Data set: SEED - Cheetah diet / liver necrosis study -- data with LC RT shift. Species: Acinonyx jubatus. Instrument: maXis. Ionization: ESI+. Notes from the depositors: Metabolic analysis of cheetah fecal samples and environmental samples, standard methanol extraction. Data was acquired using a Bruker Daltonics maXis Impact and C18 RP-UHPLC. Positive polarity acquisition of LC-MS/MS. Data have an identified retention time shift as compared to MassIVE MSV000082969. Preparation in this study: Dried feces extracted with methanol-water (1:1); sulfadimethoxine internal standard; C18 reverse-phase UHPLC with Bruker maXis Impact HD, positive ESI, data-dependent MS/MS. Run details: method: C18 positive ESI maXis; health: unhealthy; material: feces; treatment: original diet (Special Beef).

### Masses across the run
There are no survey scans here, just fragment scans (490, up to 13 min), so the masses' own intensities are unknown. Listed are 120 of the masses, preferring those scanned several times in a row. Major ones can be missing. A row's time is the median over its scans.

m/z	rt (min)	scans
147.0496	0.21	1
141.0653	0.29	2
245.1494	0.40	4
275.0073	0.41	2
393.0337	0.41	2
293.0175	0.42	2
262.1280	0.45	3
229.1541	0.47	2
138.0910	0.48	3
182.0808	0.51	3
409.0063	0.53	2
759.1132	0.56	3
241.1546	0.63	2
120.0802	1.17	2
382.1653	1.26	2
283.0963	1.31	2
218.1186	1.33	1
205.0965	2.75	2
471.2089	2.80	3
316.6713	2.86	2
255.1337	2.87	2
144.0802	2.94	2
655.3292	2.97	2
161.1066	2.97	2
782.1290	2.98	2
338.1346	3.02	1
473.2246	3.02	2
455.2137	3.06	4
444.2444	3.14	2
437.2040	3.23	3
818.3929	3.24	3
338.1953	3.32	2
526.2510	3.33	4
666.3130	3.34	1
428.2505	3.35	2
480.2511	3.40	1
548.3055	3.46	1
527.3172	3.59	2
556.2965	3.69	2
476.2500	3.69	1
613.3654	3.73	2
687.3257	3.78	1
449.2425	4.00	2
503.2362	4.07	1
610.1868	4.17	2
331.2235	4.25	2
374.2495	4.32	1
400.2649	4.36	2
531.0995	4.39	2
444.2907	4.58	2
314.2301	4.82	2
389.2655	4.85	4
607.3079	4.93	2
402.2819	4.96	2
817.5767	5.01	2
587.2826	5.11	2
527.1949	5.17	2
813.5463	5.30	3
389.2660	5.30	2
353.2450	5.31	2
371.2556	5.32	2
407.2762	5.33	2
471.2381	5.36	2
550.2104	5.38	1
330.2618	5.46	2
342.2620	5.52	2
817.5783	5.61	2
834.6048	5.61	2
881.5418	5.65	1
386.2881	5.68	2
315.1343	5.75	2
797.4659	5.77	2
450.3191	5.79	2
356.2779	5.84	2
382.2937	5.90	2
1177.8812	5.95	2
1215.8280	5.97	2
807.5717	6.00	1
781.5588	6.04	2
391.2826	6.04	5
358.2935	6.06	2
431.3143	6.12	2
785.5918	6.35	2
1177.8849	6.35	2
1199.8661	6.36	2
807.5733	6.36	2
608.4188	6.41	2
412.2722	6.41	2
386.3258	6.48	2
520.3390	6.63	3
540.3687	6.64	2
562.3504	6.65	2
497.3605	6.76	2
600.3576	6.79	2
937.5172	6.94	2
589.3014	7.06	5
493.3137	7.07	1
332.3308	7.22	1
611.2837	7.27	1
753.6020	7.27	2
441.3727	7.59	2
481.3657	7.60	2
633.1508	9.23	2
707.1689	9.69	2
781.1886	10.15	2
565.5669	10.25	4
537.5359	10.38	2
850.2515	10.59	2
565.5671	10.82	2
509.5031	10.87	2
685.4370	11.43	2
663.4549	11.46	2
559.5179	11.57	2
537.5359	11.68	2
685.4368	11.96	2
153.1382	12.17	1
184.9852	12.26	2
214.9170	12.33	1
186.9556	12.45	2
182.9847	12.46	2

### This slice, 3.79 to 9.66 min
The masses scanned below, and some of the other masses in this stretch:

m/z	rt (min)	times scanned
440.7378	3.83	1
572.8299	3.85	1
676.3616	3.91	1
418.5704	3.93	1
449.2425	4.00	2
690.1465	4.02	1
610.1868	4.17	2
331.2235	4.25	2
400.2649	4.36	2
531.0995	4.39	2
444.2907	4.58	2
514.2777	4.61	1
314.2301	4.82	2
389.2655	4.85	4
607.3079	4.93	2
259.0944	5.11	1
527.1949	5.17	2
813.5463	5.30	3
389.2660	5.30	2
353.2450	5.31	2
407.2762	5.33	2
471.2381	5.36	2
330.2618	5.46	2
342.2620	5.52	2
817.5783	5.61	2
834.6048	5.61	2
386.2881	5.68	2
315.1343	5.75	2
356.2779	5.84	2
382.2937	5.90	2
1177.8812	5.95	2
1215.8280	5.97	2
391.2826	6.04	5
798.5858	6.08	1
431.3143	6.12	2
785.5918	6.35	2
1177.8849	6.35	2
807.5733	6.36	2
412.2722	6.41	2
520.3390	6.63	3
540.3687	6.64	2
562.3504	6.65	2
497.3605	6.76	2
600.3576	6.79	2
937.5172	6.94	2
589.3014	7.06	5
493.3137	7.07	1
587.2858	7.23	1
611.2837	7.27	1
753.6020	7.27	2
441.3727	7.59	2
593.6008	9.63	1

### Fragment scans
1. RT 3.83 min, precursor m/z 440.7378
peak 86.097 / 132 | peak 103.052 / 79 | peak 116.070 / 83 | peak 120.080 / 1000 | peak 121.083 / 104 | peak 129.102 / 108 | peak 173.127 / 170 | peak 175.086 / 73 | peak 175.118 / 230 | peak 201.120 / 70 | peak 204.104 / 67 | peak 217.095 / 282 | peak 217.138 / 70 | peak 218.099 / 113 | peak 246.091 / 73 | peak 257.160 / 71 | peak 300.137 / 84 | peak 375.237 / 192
By mass alone: 116.070 C5H10NO2+, 86.097 C5H12N+.

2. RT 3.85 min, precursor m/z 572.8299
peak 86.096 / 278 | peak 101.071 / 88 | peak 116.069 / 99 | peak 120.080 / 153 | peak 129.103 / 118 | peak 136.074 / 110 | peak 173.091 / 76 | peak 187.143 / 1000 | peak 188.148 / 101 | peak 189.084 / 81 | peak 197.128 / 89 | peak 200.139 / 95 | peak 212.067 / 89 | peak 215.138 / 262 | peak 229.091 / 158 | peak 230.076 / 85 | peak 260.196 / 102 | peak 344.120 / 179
By mass alone: 129.103 C6H13N2O+, 116.069 C5H10NO2+, 101.071 C4H9N2O+, 86.096 C5H12N+. Often a marker: 86.096 (leucine or isoleucine immonium); isomers are possible.

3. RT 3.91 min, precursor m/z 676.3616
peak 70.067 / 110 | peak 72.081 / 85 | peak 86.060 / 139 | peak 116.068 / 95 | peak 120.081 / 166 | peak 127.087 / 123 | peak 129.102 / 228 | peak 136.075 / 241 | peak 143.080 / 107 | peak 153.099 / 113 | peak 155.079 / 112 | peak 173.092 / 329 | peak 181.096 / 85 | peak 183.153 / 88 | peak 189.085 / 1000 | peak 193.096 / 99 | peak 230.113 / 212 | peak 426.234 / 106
By mass alone: 116.068 C5H10NO2+, 86.060 C4H8NO+, 72.081 C4H10N+.

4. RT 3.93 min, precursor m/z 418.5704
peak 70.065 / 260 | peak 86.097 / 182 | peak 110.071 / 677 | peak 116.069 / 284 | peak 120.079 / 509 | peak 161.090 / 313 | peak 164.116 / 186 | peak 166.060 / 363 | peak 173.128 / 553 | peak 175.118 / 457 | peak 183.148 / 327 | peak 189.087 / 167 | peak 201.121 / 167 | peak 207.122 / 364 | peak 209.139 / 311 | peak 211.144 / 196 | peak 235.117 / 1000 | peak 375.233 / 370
By mass alone: 161.090 C6H13N2O3+, 116.069 C5H10NO2+, 86.097 C5H12N+, 70.065 C4H8N+. Often a marker: 86.097 (leucine or isoleucine immonium), 70.065 (proline immonium); isomers are possible.

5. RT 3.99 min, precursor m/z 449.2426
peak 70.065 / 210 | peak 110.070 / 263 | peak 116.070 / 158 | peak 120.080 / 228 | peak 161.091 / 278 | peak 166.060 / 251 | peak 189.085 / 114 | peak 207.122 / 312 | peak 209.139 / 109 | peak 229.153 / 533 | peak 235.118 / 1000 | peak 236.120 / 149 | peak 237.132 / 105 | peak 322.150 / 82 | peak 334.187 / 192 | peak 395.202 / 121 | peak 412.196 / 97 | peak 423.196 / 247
Reads as magnesium adduct ion (MgC17H37N4O8+).

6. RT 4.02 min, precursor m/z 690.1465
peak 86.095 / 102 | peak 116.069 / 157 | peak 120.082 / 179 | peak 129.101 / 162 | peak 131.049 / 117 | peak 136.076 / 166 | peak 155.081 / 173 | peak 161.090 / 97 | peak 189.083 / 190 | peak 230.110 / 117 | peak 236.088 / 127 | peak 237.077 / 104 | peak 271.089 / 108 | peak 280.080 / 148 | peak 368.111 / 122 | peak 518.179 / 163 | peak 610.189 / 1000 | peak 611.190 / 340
By mass alone: 116.069 C5H10NO2+, 86.095 C5H12N+.

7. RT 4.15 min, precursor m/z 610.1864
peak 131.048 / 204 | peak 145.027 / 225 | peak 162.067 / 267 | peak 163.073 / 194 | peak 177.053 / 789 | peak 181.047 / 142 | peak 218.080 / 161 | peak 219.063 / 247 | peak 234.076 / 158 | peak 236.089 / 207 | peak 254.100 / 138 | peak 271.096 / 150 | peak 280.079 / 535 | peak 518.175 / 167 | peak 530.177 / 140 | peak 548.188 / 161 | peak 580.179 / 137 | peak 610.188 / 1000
Formula candidates: C26H32N3O14+ 0.08. Mass differences fit CH2O to 580.179.

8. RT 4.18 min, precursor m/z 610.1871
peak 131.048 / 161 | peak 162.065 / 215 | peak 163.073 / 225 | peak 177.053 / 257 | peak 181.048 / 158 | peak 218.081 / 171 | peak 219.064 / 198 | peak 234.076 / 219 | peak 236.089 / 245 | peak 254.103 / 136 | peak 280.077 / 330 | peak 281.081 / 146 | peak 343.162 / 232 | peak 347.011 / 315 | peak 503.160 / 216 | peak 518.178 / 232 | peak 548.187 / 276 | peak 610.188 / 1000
Formula candidates: C31H32NO12+ 0.11.

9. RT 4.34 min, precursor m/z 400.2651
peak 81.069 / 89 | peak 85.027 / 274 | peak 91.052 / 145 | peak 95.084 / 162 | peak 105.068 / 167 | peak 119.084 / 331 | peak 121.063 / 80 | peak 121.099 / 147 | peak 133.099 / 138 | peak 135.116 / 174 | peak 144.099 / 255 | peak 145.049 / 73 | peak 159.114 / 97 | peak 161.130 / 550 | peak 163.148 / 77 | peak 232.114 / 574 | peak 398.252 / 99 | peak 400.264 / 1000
Tentatively the lipid CAR 14:2;O2 (C21H37NO6, [M+H]+).
Assigned peaks: 81.069 C6H9+; 85.027 C4H5O2+; 91.052 C7H7+; 95.084 C7H11+; 105.068 C8H9+; 119.084 C9H11+; 121.063 C8H9O+; 121.099 C9H13+; 133.099 C10H13+; 135.116 C10H15+; 145.049 C6H9O4+; 161.130 C12H17+; 163.148 C12H19+; 232.114 C10H18NO5+ (C11H20O lost); 400.264 precursor

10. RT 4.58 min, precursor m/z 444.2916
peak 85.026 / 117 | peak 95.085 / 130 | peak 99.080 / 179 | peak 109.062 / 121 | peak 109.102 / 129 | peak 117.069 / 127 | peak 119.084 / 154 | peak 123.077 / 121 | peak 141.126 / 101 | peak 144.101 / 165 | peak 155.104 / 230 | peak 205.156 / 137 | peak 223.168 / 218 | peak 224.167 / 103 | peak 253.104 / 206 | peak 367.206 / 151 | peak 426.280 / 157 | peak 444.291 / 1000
Ion formula probably C23H42NO7+.
Assigned peaks: 85.026 C4H5O2+; 95.085 C7H11+; 99.080 C6H11O+; 109.062 C7H9O+; 109.102 C8H13+; 117.069 C9H9+; 119.084 C9H11+; 141.126 C9H17O+; 144.101 C7H14NO2+; 155.104 C9H15O2+; 205.156 C14H21O+; 223.168 C14H23O2+; 367.206 C20H31O6+; 426.280 C23H40NO6+ (H2O lost); 444.291 precursor

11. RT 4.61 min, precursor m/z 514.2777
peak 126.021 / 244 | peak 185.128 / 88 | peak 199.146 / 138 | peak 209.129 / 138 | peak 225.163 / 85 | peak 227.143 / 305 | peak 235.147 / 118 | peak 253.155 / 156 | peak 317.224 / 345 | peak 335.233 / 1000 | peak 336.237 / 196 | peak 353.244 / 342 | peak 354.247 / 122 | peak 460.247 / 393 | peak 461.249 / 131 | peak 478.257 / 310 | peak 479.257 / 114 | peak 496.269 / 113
Ion formula C26H44NO7S+; adduct and structure open.
Assigned peaks: 126.021 C2H8NO3S+; 199.146 C15H19+; 209.129 C16H17+; 225.163 C17H21+; 235.147 C18H19+; 253.155 C18H21O+; 317.224 C24H29+; 335.233 C24H31O+; 353.244 C24H33O2+; 460.247 C26H38NO4S+ (3 H2O lost); 478.257 C26H40NO5S+ (2 H2O lost); 496.269 C26H42NO6S+ (H2O lost)

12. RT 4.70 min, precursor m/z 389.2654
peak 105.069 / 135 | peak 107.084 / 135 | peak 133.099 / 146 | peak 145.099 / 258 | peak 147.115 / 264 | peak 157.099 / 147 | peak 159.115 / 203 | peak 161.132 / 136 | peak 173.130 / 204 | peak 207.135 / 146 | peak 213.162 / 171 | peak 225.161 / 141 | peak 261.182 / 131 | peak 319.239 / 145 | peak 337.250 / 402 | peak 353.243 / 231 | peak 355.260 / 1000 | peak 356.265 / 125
Ion formula C24H37O4+; adduct and structure open. Likely class: Steroids and steroid derivatives.
Assigned peaks: 105.069 C8H9+; 107.084 C8H11+; 133.099 C10H13+; 145.099 C11H13+; 147.115 C11H15+; 157.099 C12H13+; 159.115 C12H15+; 161.132 C12H17+; 173.130 C13H17+; 207.135 C13H19O2+ (C11H18O2 lost); 213.162 C16H21+ (C8H16O4 lost); 225.161 C17H21+ (C7H16O4 lost); 261.182 C17H25O2+ (C7H12O2 lost); 353.243 C24H33O2+ (2 H2O lost)

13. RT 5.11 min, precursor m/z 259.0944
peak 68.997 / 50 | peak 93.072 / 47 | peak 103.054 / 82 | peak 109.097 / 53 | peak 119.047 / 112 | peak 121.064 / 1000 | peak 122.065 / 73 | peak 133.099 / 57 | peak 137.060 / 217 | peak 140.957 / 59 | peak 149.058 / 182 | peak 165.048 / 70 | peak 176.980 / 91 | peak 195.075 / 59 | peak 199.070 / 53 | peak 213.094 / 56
[M+H]+ of C15H14O4: O-Desmethylangolensin, CC(C(=O)c1ccc(O)cc1O)c1ccc(O)cc1.
Assigned peaks: 68.997 C3HO2+ (C12H14O2 lost); 103.054 C8H7+ (C7H8O4 lost); 119.047 C8H7O+ (C7H8O3 lost); 121.064 C8H9O+ (C7H6O3 lost); 137.060 C8H9O2+ (C7H6O2 lost); 149.058 C9H9O2+ (C6H6O2 lost)
Possible structures for C15H14O4 [M+H]+ (probability): O-Desmethylangolensin, CC(C(=O)c1ccc(O)cc1O)c1ccc(O)cc1 (0.91); something else (0.09)

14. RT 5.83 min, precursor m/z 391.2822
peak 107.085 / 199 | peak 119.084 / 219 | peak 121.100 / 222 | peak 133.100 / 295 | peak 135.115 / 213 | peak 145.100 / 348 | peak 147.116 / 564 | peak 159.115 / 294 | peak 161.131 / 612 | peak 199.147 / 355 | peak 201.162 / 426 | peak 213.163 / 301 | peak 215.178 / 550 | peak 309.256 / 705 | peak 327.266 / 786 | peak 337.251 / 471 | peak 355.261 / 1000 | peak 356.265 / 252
Neutral formula C24H38O4 ([M+H]+); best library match 12-Ketolithocholic acid, SMILES CC(CCC(=O)O)C1CCC2C3CCC4CC(O)CCC4(C)C3CC(=O)C12C. Isomers are not excluded.
Assigned peaks: 107.085 C8H11+; 119.084 C9H11+; 121.100 C9H13+; 133.100 C10H13+; 135.115 C10H15+; 145.100 C11H13+; 147.116 C11H15+; 159.115 C12H15+; 161.131 C12H17+; 199.147 C15H19+ (C9H20O4 lost); 201.162 C15H21+ (C9H18O4 lost); 213.163 C16H21+ (C8H18O4 lost); 215.178 C16H23+ (C8H16O4 lost); 309.256 C23H33+; 327.266 C23H35O+ (CH2O2 + H2O lost); 337.251 C24H33O+ (3 H2O lost); 355.261 C24H35O2+ (2 H2O lost)

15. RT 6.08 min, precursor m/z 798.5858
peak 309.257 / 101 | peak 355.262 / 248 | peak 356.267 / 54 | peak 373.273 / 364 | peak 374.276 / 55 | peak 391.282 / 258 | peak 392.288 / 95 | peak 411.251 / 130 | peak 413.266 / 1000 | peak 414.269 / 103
This mass peaks at the same time as that of scan 14, and the two masses fit one molecule, C24H38O4, as [M+H]+ there and [2M+NH4]+ here. The ion is then C48H80NO8+.
Assigned peaks: 309.257 C23H33+; 355.262 C24H35O2+; 373.273 C24H37O3+; 391.282 C24H39O4+; 411.251 C26H35O4+; 413.266 C26H37O4+

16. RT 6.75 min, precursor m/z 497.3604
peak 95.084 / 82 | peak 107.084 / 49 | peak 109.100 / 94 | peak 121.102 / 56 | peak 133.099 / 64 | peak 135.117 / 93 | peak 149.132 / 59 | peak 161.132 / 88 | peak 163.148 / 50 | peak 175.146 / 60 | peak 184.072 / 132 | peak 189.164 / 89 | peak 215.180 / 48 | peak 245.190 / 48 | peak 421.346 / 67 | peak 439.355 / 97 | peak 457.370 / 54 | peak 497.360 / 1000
Ion C32H49O4+; neutral C32H48O4, RDBE 9; structure open.
Assigned peaks: 95.084 C7H11+; 107.084 C8H11+; 109.100 C8H13+; 121.102 C9H13+; 133.099 C10H13+; 135.117 C10H15+; 149.132 C11H17+; 161.132 C12H17+; 163.148 C12H19+; 175.146 C13H19+; 189.164 C14H21+; 215.180 C16H23+; 245.190 C17H25O+; 421.346 C30H45O+ (C2H4O3 lost); 439.355 C30H47O2+ (C2H2O2 lost); 497.360 precursor

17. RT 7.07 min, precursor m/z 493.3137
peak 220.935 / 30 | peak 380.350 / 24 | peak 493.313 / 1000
Ion formula probably C26H46NaO7+. This scan alone may not settle the call.

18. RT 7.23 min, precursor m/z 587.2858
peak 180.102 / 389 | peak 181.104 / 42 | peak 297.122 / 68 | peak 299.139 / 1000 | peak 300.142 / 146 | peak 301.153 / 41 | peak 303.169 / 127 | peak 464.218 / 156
Ion C33H39N4O6+, likely [M+H]+ of C33H38N4O6; structure open. This scan alone may not settle the call.
Assigned peaks: 180.102 C10H14NO2+

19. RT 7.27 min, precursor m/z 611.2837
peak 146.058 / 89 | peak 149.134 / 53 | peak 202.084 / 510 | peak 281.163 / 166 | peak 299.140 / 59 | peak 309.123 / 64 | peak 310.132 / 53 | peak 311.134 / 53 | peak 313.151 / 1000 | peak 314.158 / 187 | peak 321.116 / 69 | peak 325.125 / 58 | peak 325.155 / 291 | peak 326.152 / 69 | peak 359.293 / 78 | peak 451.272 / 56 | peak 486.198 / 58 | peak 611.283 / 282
Ion C33H40N4NaO6+, likely [M+Na]+ of C33H40N4O6; structure open.

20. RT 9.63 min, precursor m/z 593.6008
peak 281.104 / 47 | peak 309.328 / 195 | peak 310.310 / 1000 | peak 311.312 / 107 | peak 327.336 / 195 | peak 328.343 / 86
Likely CCCCCCCCCCCCCCCCCC(=O)NCCNC(=O)CCCCCCCCCCCCCCCCC or a close isomer (C38H76N2O2, [M+H]+).
Assigned peaks: 309.328 C20H41N2+; 310.310 C20H40NO+; 327.336 C20H43N2O+

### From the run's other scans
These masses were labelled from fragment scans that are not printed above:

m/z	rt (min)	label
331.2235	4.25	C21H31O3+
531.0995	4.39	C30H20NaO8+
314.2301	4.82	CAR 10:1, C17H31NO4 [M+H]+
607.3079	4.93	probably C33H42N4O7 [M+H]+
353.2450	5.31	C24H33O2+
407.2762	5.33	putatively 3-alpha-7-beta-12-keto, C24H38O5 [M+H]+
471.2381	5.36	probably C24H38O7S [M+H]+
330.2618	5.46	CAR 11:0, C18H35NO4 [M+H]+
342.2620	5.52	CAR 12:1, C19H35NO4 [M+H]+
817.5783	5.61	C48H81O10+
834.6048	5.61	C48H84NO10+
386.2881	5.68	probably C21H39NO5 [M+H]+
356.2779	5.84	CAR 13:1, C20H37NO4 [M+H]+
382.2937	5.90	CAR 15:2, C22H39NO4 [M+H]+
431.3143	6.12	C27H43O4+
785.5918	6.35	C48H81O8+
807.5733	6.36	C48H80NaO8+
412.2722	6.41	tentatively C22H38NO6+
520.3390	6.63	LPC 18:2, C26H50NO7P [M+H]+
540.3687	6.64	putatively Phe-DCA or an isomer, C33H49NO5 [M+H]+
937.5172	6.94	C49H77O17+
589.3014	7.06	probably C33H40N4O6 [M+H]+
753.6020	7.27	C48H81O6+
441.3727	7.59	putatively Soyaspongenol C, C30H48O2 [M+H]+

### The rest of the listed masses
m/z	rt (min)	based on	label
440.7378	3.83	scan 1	unassigned
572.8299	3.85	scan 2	unassigned
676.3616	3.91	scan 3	unassigned
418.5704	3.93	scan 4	unassigned
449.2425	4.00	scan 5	probably a magnesium adduct ion
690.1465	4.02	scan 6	unassigned
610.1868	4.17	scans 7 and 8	unassigned
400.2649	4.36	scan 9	tentatively CAR 14:2;O2, C21H37NO6 [M+H]+
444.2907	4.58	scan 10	tentatively C23H42NO7+
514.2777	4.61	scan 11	C26H44NO7S+
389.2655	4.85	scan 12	C24H37O4+
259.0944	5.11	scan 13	O-Desmethylangolensin, C15H14O4 [M+H]+
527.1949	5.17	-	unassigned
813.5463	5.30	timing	probably [2M+H]+ of the molecule that gives 407.2762 (putatively 3-alpha-7-beta-12-keto)
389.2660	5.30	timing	probably [M+H-H2O]+ of the molecule that gives 407.2762 (putatively 3-alpha-7-beta-12-keto)
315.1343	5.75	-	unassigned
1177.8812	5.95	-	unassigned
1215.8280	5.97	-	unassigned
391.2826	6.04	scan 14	putatively 12-Ketolithocholic acid, C24H38O4 [M+H]+
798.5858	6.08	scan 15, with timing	probably [2M+NH4]+ of the molecule that gives 391.2826 (putatively 12-Ketolithocholic acid)
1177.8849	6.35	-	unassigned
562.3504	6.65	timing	probably [M+Na]+ of the molecule that gives 540.3687 (putatively Phe-DCA or an isomer)
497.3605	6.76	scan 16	C32H49O4+
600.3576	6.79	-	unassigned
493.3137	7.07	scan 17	tentatively C26H46NaO7+
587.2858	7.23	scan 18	probably C33H38N4O6 [M+H]+
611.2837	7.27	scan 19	probably C33H40N4O6 [M+Na]+
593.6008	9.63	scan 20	likely CCCCCCCCCCCCCCCCCC(=O)NCCNC(=O)CCCCCCCCCCCCCCCCC or an isomer, C38H76N2O2 [M+H]+, usually a lab contaminant

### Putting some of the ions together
- At 5.33 min, 3 masses probably come from one molecule, putatively 3-alpha-7-beta-12-keto (C24H38O5): 407.2762 [M+H]+, 389.2660 [M+H-H2O]+ and 813.5463 [2M+H]+.
- At 6.04 min, 2 masses probably come from one molecule, putatively 12-Ketolithocholic acid (C24H38O4): 391.2826 [M+H]+ and 798.5858 [2M+NH4]+.
- At 6.64 min, 2 masses probably come from one molecule, putatively Phe-DCA or an isomer (C33H49NO5): 540.3687 [M+H]+ and 562.3504 [M+Na]+.